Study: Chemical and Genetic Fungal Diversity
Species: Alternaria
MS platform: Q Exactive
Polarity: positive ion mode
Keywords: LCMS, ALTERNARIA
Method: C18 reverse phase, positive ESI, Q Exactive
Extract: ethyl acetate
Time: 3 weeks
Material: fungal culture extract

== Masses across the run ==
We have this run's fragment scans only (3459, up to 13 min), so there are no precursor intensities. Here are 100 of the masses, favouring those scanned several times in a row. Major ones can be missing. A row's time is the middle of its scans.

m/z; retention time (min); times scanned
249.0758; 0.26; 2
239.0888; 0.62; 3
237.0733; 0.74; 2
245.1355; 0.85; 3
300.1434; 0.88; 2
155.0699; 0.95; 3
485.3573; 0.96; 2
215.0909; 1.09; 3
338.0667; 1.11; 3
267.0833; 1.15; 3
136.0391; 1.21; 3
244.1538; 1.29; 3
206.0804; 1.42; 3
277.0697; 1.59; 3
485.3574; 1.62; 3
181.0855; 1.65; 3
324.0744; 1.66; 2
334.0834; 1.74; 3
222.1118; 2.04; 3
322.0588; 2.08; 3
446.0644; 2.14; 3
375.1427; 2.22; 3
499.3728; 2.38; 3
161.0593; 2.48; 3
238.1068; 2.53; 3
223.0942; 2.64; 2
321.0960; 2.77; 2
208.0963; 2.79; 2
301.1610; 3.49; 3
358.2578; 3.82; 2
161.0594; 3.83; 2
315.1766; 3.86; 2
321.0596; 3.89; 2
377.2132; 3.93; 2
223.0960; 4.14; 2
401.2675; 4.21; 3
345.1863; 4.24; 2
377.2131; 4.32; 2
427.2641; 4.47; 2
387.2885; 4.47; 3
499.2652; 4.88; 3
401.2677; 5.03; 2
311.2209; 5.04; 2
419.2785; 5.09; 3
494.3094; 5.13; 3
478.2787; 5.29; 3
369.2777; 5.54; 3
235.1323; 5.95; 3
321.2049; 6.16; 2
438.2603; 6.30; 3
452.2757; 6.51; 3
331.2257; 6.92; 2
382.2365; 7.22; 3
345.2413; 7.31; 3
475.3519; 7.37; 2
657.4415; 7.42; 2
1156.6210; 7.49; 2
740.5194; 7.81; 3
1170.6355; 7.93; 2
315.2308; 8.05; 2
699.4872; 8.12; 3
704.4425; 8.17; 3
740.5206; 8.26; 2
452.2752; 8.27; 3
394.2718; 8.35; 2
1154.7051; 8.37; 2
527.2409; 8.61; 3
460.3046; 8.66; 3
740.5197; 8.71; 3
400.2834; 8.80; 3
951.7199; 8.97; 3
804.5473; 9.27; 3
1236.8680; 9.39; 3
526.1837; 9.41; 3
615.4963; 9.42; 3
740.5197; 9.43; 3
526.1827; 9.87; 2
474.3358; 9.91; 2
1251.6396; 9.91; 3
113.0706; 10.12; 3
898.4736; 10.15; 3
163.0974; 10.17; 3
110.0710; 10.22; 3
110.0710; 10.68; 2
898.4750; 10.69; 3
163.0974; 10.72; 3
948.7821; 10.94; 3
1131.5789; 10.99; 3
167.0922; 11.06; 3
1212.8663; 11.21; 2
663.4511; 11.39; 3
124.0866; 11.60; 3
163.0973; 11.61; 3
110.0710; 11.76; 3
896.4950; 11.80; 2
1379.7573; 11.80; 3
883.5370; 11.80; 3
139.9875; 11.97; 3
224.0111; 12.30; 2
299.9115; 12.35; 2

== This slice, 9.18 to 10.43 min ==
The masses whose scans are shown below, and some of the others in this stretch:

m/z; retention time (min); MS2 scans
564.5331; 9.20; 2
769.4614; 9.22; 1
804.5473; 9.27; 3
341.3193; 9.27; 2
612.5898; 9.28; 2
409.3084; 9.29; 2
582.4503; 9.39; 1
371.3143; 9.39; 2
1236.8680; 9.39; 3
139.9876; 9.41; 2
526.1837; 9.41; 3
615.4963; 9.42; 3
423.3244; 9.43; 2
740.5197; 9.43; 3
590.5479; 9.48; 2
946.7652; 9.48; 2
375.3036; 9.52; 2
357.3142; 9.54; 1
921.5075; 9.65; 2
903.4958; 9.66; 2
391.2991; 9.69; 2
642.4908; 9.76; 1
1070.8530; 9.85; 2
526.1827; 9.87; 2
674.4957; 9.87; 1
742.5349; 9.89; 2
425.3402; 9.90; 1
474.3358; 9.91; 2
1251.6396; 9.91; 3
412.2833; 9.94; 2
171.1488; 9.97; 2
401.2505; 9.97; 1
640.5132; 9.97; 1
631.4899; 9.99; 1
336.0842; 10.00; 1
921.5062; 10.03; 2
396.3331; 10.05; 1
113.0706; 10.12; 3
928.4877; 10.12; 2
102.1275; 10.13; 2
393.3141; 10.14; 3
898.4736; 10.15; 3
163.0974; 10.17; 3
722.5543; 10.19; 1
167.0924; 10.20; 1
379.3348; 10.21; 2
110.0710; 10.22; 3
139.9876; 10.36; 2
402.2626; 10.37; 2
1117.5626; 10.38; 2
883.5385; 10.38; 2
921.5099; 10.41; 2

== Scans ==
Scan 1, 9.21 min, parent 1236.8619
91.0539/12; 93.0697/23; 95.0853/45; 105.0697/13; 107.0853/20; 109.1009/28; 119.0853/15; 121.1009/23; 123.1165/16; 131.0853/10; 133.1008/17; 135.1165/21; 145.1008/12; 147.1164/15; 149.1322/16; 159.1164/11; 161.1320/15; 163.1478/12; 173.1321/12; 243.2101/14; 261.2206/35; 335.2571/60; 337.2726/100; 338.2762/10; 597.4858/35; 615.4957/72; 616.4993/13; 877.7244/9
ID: Low-mass fragments fit 173.1321 C13H17+, 163.1478 C12H19+, 161.1320 C12H17+, 159.1164 C12H15+, 149.1322 C11H17+, 147.1164 C11H15+, 145.1008 C11H13+, 135.1165 C10H15+, 133.1008 C10H13+, 131.0853 C10H11+, 123.1165 C9H15+, 121.1009 C9H13+, 119.0853 C9H11+, 109.1009 C8H13+, 107.0853 C8H11+, 105.0697 C8H9+, 95.0853 C7H11+, 93.0697 C7H9+, 91.0539 C7H7+. No formula scored well. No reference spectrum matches.

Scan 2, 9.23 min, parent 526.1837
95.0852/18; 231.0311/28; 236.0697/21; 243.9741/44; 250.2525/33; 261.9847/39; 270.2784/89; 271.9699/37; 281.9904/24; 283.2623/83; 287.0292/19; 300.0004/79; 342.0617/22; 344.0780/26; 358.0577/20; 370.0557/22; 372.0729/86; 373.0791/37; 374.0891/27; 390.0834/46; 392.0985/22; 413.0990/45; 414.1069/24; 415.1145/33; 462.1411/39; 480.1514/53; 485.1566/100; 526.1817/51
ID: Low-mass fragments fit 95.0852 C7H11+. No formula scored well. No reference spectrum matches.

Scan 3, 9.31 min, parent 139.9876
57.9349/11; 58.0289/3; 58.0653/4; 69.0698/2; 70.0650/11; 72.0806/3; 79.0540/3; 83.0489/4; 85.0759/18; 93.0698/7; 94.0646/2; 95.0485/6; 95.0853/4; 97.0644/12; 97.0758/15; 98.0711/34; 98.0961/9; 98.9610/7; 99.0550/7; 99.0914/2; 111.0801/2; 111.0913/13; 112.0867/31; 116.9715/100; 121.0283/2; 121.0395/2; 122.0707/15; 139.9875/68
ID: No formula scored well. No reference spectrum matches.

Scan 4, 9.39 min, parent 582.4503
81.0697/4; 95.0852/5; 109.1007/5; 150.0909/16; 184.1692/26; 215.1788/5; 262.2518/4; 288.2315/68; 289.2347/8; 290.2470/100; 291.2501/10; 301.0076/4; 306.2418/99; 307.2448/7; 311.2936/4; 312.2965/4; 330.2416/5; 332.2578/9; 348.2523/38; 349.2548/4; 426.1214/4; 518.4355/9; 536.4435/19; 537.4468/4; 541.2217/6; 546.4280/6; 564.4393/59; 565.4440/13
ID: The ion is best explained as C37H60NO4+.
Peak formulas, by exact mass: m/z 564.4393 C37H58NO3+ | m/z 546.4280 C37H56NO2+ | m/z 536.4435 C36H58NO2+ | m/z 518.4355 C36H56NO+ | m/z 348.2523 C21H34NO3+ | m/z 332.2578 C21H34NO2+ | m/z 330.2416 C21H32NO2+ | m/z 311.2936 C20H39O2+ | m/z 306.2418 C19H32NO2+ | m/z 290.2470 C19H32NO+ | m/z 288.2315 C19H30NO+ | m/z 262.2518 C18H32N+ | m/z 215.1788 C16H23+ | m/z 184.1692 C11H22NO+ | m/z 150.0909 C9H12NO+ | m/z 109.1007 C8H13+ | m/z 95.0852 C7H11+ | m/z 81.0697 C6H9+

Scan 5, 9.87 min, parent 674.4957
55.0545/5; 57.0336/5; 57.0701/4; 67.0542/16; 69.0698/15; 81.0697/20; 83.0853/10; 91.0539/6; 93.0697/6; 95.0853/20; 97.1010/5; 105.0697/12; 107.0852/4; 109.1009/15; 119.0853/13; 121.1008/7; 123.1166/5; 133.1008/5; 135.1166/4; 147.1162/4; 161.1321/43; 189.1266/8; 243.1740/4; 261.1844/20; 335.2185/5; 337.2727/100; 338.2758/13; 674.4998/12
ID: Ion C40H68NO7+; neutral C40H64O7, RDBE 9; structure open.
Peak formulas, by exact mass: m/z 674.4998 C40H68NO7+ (precursor) | m/z 337.2727 C21H37O3+ | m/z 261.1844 C17H25O2+ | m/z 243.1740 C17H23O+ | m/z 189.1266 C13H17O+ | m/z 161.1321 C12H17+ | m/z 133.1008 C10H13+ | m/z 123.1166 C9H15+ | m/z 121.1008 C9H13+ | m/z 119.0853 C9H11+ | m/z 109.1009 C8H13+ | m/z 107.0852 C8H11+ | m/z 105.0697 C8H9+ | m/z 97.1010 C7H13+ | m/z 95.0853 C7H11+ | m/z 93.0697 C7H9+ | m/z 91.0539 C7H7+ | m/z 83.0853 C6H11+ | m/z 81.0697 C6H9+ | m/z 69.0698 C5H9+ | m/z 67.0542 C5H7+ | m/z 57.0701 C4H9+ | m/z 57.0336 C3H5O+ | m/z 55.0545 C4H7+

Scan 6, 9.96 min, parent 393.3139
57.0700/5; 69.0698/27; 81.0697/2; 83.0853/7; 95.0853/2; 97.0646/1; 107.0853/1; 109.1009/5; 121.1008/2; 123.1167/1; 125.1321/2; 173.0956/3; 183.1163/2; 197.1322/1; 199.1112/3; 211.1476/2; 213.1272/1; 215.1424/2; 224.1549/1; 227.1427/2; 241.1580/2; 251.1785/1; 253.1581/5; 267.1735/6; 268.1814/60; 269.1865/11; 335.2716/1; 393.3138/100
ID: [M+H]+ of C28H40O; best candidate, uncertain: Ergosta-4,6,8(14),22-tetraen-3-one, CC(C)C(C)C=CC(C)C1CCC2=C3C=CC4=CC(=O)CCC4(C)C3CCC21C. Confidence 0.68.
Candidates for C28H40O [M+H]+, with the chance of each: Ergosta-4,6,8(14),22-tetraen-3-one, CC(C)C(C)C=CC(C)C1CCC2=C3C=CC4=CC(=O)CCC4(C)C3CCC21C, p=0.68 | other, p=0.32
Peak formulas, by exact mass: m/z 393.3138 C28H41O+ (precursor) | m/z 268.1814 C19H24O+• | m/z 267.1735 C19H23O+ | m/z 253.1581 C18H21O+ | m/z 199.1112 C14H15O+ | m/z 173.0956 C12H13O+ | m/z 109.1009 C8H13+ | m/z 83.0853 C6H11+ | m/z 69.0698 C5H9+ | m/z 57.0700 C4H9+

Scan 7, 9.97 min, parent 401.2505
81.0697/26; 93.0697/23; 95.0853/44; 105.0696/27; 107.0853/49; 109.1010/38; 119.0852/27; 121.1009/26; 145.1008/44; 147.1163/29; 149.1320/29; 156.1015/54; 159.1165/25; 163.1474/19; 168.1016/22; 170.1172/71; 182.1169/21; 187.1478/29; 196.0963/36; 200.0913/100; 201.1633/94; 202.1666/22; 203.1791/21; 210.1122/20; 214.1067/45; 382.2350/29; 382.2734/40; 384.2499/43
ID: Ion formula C24H34NO4+; adduct and structure open. The selected precursor is its M+1 isotope peak. Confidence 0.94.

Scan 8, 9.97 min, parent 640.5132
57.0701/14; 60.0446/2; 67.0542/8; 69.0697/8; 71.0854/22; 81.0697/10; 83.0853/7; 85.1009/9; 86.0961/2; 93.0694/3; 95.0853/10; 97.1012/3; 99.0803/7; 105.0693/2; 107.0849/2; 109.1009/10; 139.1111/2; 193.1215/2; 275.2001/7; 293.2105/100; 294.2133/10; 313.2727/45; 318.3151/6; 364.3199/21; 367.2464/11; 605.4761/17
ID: Ion formula C37H70NO7+; adduct and structure open. Confidence 0.96.
Peak formulas, by exact mass: m/z 605.4761 C37H65O6+ | m/z 367.2464 C21H35O5+ | m/z 364.3199 C23H42NO2+ | m/z 318.3151 C22H40N+ | m/z 313.2727 C19H37O3+ | m/z 293.2105 C18H29O3+ | m/z 275.2001 C18H27O2+ | m/z 109.1009 C8H13+ | m/z 99.0803 C6H11O+ | m/z 95.0853 C7H11+ | m/z 85.1009 C6H13+ | m/z 83.0853 C6H11+ | m/z 81.0697 C6H9+ | m/z 71.0854 C5H11+ | m/z 69.0697 C5H9+ | m/z 67.0542 C5H7+ | m/z 57.0701 C4H9+

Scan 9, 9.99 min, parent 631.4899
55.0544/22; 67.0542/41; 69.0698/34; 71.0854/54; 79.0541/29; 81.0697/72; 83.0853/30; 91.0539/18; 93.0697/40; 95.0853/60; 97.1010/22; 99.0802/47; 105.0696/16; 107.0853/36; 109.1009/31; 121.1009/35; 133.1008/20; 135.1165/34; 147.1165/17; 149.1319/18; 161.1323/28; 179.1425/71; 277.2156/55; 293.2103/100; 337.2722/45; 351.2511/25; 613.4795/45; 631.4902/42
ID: Best ion formula, uncertain: C39H67O6+. Confidence 0.86.
Peak formulas, by exact mass: m/z 631.4902 C39H67O6+ (precursor) | m/z 613.4795 C39H65O5+ | m/z 351.2511 C21H35O4+ | m/z 337.2722 C21H37O3+ | m/z 293.2103 C18H29O3+ | m/z 277.2156 C18H29O2+ | m/z 179.1425 C12H19O+ | m/z 161.1323 C12H17+ | m/z 149.1319 C11H17+ | m/z 147.1165 C11H15+ | m/z 135.1165 C10H15+ | m/z 133.1008 C10H13+ | m/z 121.1009 C9H13+ | m/z 109.1009 C8H13+ | m/z 107.0853 C8H11+ | m/z 105.0696 C8H9+ | m/z 99.0802 C6H11O+ | m/z 97.1010 C7H13+ | m/z 95.0853 C7H11+ | m/z 93.0697 C7H9+ | m/z 91.0539 C7H7+ | m/z 83.0853 C6H11+ | m/z 81.0697 C6H9+ | m/z 79.0541 C6H7+ | m/z 71.0854 C5H11+ | m/z 69.0698 C5H9+ | m/z 67.0542 C5H7+ | m/z 55.0544 C4H7+

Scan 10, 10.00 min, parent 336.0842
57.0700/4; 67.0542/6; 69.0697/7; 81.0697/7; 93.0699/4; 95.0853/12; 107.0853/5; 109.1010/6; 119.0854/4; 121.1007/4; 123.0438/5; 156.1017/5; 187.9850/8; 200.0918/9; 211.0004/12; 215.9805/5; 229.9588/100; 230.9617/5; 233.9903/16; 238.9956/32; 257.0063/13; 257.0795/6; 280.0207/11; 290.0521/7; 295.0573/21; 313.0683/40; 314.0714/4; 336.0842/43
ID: Mass differences fit C4H8 to 280.0207. Low-mass fragments fit 109.1010 C8H13+, 107.0853 C8H11+, 95.0853 C7H11+, 81.0697 C6H9+, 69.0697 C5H9+, 67.0542 C5H7+. No formula scored well. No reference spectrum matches.

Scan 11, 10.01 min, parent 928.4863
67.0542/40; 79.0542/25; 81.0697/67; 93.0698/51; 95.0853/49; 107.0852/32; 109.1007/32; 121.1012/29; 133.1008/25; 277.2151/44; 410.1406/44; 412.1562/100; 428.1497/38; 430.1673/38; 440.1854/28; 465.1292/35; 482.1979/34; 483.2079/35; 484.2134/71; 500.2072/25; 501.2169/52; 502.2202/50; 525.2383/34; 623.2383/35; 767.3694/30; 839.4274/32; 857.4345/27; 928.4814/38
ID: Low-mass fragments fit 133.1008 C10H13+, 121.1012 C9H13+, 109.1007 C8H13+, 107.0852 C8H11+, 95.0853 C7H11+, 93.0698 C7H9+, 81.0697 C6H9+, 79.0542 C6H7+, 67.0542 C5H7+. No formula scored well. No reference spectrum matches.

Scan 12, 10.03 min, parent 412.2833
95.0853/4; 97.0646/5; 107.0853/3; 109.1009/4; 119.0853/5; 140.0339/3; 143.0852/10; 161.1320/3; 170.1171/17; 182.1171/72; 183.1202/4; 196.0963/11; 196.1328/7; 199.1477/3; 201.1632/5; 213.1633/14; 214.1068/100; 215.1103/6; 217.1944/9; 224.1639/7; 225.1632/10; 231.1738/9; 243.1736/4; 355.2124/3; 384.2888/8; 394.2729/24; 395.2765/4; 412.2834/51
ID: Ion formula C26H38NO3+; adduct and structure open. Confidence 0.99.
Peak formulas, by exact mass: m/z 412.2834 C26H38NO3+ (precursor) | m/z 394.2729 C26H36NO2+ | m/z 384.2888 C25H38NO2+ | m/z 243.1736 C17H23O+ | m/z 231.1738 C16H23O+ | m/z 225.1632 C17H21+ | m/z 224.1639 C13H22NO2+ | m/z 217.1944 C16H25+ | m/z 213.1633 C16H21+ | m/z 201.1632 C15H21+ | m/z 196.1328 C11H18NO2+ | m/z 196.0963 C10H14NO3+ | m/z 182.1171 C10H16NO2+ | m/z 170.1171 C9H16NO2+ | m/z 143.0852 C11H11+ | m/z 119.0853 C9H11+ | m/z 109.1009 C8H13+ | m/z 97.0646 C6H9O+ | m/z 95.0853 C7H11+

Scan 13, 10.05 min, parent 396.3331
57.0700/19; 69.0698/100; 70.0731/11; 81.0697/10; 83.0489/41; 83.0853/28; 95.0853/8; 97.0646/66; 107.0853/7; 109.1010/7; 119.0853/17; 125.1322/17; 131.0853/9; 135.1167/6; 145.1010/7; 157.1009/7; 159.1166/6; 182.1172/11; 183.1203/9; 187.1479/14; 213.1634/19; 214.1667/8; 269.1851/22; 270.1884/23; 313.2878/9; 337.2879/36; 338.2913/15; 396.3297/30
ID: Best ion formula, uncertain: C28H43O+. The selected precursor is its M+1 isotope peak. Confidence 0.56.

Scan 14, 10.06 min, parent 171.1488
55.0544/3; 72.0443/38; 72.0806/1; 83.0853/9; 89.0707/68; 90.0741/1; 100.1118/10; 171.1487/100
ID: C9H19N2O+; most likely C9H18N2O as [M+H]+. No structure assigned. Confidence 0.89.
Candidates for C9H18N2O [M+H]+, with the chance of each: 3-Cyclohexyl-1,1-dimethylurea, CN(C)C(=O)NC1CCCCC1, p=0.28 | other, p=0.72
Peak formulas, by exact mass: m/z 171.1487 C9H19N2O+ (precursor) | m/z 100.1118 C6H14N+ | m/z 89.0707 C3H9N2O+ | m/z 83.0853 C6H11+ | m/z 72.0443 C3H6NO+ | m/z 55.0544 C4H7+

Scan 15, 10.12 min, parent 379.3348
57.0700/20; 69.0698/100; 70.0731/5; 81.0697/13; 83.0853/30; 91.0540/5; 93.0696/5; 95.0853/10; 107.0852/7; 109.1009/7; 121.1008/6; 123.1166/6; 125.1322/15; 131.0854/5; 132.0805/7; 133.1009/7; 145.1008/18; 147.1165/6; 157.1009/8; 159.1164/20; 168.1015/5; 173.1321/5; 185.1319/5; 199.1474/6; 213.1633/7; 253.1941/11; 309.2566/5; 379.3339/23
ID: Ion formula C28H43+; adduct and structure open. Confidence 1.00.
Candidates, with the chance of each: Ergosterol, CC(C)C(C)C=CC(C)C1CCC2C3=CC=C4CC(O)CCC4(C)C3CCC21C as [M+H-H2O]+, p=0.26 | CC(C)C(C)C=CC(C)C1CCC2C3C(O)C=C4CC(O)CCC4(C)C3CCC12C as [M+H-2H2O]+, p=0.08 | CC1=C(C=CC2=CCCC3(C)C2CCC3C(C)C=CC(C)C(C)C)CC(O)CC1 as [M+H-H2O]+, p=0.04 | ergosta-7,22-diene-3beta,6beta-diol, CC(C)C(C)C=CC(C)C1CCC2C3=CC(O)C4CC(O)CCC4(C)C3CCC21C as [M+H-2H2O]+, p=0.03 | other, p=0.59
Peak formulas, by exact mass: m/z 379.3339 C28H43+ (precursor) | m/z 309.2566 C23H33+ | m/z 253.1941 C19H25+ | m/z 213.1633 C16H21+ | m/z 199.1474 C15H19+ | m/z 185.1319 C14H17+ | m/z 173.1321 C13H17+ | m/z 159.1164 C12H15+ | m/z 157.1009 C12H13+ | m/z 147.1165 C11H15+ | m/z 145.1008 C11H13+ | m/z 133.1009 C10H13+ | m/z 131.0854 C10H11+ | m/z 125.1322 C9H17+ | m/z 123.1166 C9H15+ | m/z 121.1008 C9H13+ | m/z 109.1009 C8H13+ | m/z 107.0852 C8H11+ | m/z 95.0853 C7H11+ | m/z 93.0696 C7H9+ | m/z 91.0540 C7H7+ | m/z 83.0853 C6H11+ | m/z 81.0697 C6H9+ | m/z 69.0698 C5H9+ | m/z 57.0700 C4H9+

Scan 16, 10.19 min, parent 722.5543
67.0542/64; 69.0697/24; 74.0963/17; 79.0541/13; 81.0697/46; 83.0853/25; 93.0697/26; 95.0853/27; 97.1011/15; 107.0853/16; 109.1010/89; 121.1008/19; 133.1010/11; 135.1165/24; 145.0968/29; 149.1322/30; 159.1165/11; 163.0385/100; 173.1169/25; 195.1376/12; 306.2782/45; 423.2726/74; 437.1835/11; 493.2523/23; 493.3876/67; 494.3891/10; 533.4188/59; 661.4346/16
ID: Ion formula C42H76NO8+; adduct and structure open. Confidence 0.93. Class: Glycerolipids.
Peak formulas, by exact mass: m/z 533.4188 C33H57O5+ | m/z 493.3876 C30H53O5+ | m/z 423.2726 C24H39O6+ | m/z 306.2782 C20H36NO+ | m/z 195.1376 C12H19O2+ | m/z 173.1169 C9H17O3+ | m/z 163.0385 C9H7O3+ | m/z 159.1165 C12H15+ | m/z 149.1322 C11H17+ | m/z 135.1165 C10H15+ | m/z 133.1010 C10H13+ | m/z 121.1008 C9H13+ | m/z 109.1010 C8H13+ | m/z 107.0853 C8H11+ | m/z 97.1011 C7H13+ | m/z 95.0853 C7H11+ | m/z 93.0697 C7H9+ | m/z 83.0853 C6H11+ | m/z 81.0697 C6H9+ | m/z 79.0541 C6H7+ | m/z 69.0697 C5H9+ | m/z 67.0542 C5H7+

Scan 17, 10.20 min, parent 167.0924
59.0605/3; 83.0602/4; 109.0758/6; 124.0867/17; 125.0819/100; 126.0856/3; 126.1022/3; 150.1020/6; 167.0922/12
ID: C7H11N4O+; most likely C7H10N4O as [M+H]+. No structure assigned. Confidence 0.95. Class: Organonitrogen compounds.
Candidates for C7H10N4O [M+H]+, with the chance of each: CC(=O)Nc1nc(C)nc(C)n1 (in silico), p=0.06 | CC(=O)Nc1nnc(C)c(C)n1 (in silico), p=0.05 | N-[6-(methylamino)pyrimidin-4-yl]acetamide, CNc1cc(NC(C)=O)ncn1, p=0.04 | other, p=0.85
Peak formulas, by exact mass: m/z 167.0922 C7H11N4O+ (precursor) | m/z 125.0819 C5H9N4+ | m/z 124.0867 C6H10N3+ | m/z 109.0758 C6H9N2+

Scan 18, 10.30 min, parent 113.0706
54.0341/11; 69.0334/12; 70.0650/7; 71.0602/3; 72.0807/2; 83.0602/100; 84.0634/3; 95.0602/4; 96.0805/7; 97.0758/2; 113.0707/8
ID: Ion formula C5H9N2O+; adduct and structure open. Confidence 1.00.
Peak formulas, by exact mass: m/z 113.0707 C5H9N2O+ (precursor) | m/z 95.0602 C5H7N2+ | m/z 83.0602 C4H7N2+ | m/z 70.0650 C4H8N+ | m/z 69.0334 C4H5O+ | m/z 54.0341 C3H4N+

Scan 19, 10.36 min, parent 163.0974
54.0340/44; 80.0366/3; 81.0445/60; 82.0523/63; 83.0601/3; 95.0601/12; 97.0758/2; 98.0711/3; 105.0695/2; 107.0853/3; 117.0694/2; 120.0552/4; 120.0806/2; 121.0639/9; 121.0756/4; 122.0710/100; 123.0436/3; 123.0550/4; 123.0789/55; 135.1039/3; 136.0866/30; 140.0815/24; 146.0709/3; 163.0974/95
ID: Ion formula C8H11N4+; adduct and structure open. Confidence 1.00.
Peak formulas, by exact mass: m/z 163.0974 C8H11N4+ (precursor) | m/z 136.0866 C7H10N3+ | m/z 123.0789 C6H9N3+• | m/z 122.0710 C6H8N3+ | m/z 121.0756 C7H9N2+ | m/z 120.0552 C6H6N3+ | m/z 95.0601 C5H7N2+ | m/z 81.0445 C4H5N2+ | m/z 54.0340 C3H4N+

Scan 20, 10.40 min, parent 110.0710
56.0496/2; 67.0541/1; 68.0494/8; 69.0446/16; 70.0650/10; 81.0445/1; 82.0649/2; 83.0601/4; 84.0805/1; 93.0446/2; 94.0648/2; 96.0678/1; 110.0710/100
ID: Ion formula C5H8N3+; adduct and structure open. Confidence 1.00.
Peak formulas, by exact mass: m/z 110.0710 C5H8N3+ (precursor) | m/z 93.0446 C5H5N2+ | m/z 83.0601 C4H7N2+ | m/z 81.0445 C4H5N2+ | m/z 70.0650 C4H8N+ | m/z 69.0446 C3H5N2+ | m/z 68.0494 C4H6N+ | m/z 56.0496 C3H6N+

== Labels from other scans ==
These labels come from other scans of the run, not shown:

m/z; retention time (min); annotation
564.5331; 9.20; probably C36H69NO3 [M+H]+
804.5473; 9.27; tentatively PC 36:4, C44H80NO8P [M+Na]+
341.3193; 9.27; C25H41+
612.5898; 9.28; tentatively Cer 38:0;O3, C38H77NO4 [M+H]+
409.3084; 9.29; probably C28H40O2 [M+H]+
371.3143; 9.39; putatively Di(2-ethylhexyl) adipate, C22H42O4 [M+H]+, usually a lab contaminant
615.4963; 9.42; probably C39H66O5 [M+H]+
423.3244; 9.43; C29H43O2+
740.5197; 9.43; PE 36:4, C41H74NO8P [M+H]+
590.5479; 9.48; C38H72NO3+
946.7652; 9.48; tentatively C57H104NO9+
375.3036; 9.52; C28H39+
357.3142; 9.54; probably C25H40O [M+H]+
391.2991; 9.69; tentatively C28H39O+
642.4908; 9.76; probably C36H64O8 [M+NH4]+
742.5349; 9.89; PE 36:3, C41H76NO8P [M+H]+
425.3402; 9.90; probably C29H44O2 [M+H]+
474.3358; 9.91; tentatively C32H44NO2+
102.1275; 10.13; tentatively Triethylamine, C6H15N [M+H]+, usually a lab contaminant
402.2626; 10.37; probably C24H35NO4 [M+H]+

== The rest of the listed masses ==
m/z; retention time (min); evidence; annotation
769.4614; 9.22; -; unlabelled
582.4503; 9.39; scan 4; C37H60NO4+
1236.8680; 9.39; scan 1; unlabelled
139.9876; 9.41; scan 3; unlabelled
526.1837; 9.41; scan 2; unlabelled
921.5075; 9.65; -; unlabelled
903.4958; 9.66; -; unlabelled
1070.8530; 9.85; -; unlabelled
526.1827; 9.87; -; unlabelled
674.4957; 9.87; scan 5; C40H68NO7+
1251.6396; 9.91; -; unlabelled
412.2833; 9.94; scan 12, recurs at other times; C26H38NO3+ (perhaps background, or a peak's tail)
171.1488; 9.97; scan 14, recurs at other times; probably C9H18N2O [M+H]+ (perhaps background, or a peak's tail)
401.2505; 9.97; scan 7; perhaps an isotope peak of C24H34NO4+
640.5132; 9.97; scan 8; C37H70NO7+
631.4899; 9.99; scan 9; tentatively C39H67O6+
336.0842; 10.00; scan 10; unlabelled
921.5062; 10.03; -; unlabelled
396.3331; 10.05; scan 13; perhaps an isotope peak of C28H43O+
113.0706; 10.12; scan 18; C5H9N2O+
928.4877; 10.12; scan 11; unlabelled
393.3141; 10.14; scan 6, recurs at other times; tentatively Ergosta-4,6,8(14),22-tetraen-3-one, C28H40O [M+H]+ (perhaps background, or a peak's tail)
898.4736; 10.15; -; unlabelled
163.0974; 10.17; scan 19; C8H11N4+
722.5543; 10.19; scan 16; C42H76NO8+
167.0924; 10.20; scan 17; probably C7H10N4O [M+H]+
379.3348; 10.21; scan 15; C28H43+
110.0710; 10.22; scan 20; C5H8N3+
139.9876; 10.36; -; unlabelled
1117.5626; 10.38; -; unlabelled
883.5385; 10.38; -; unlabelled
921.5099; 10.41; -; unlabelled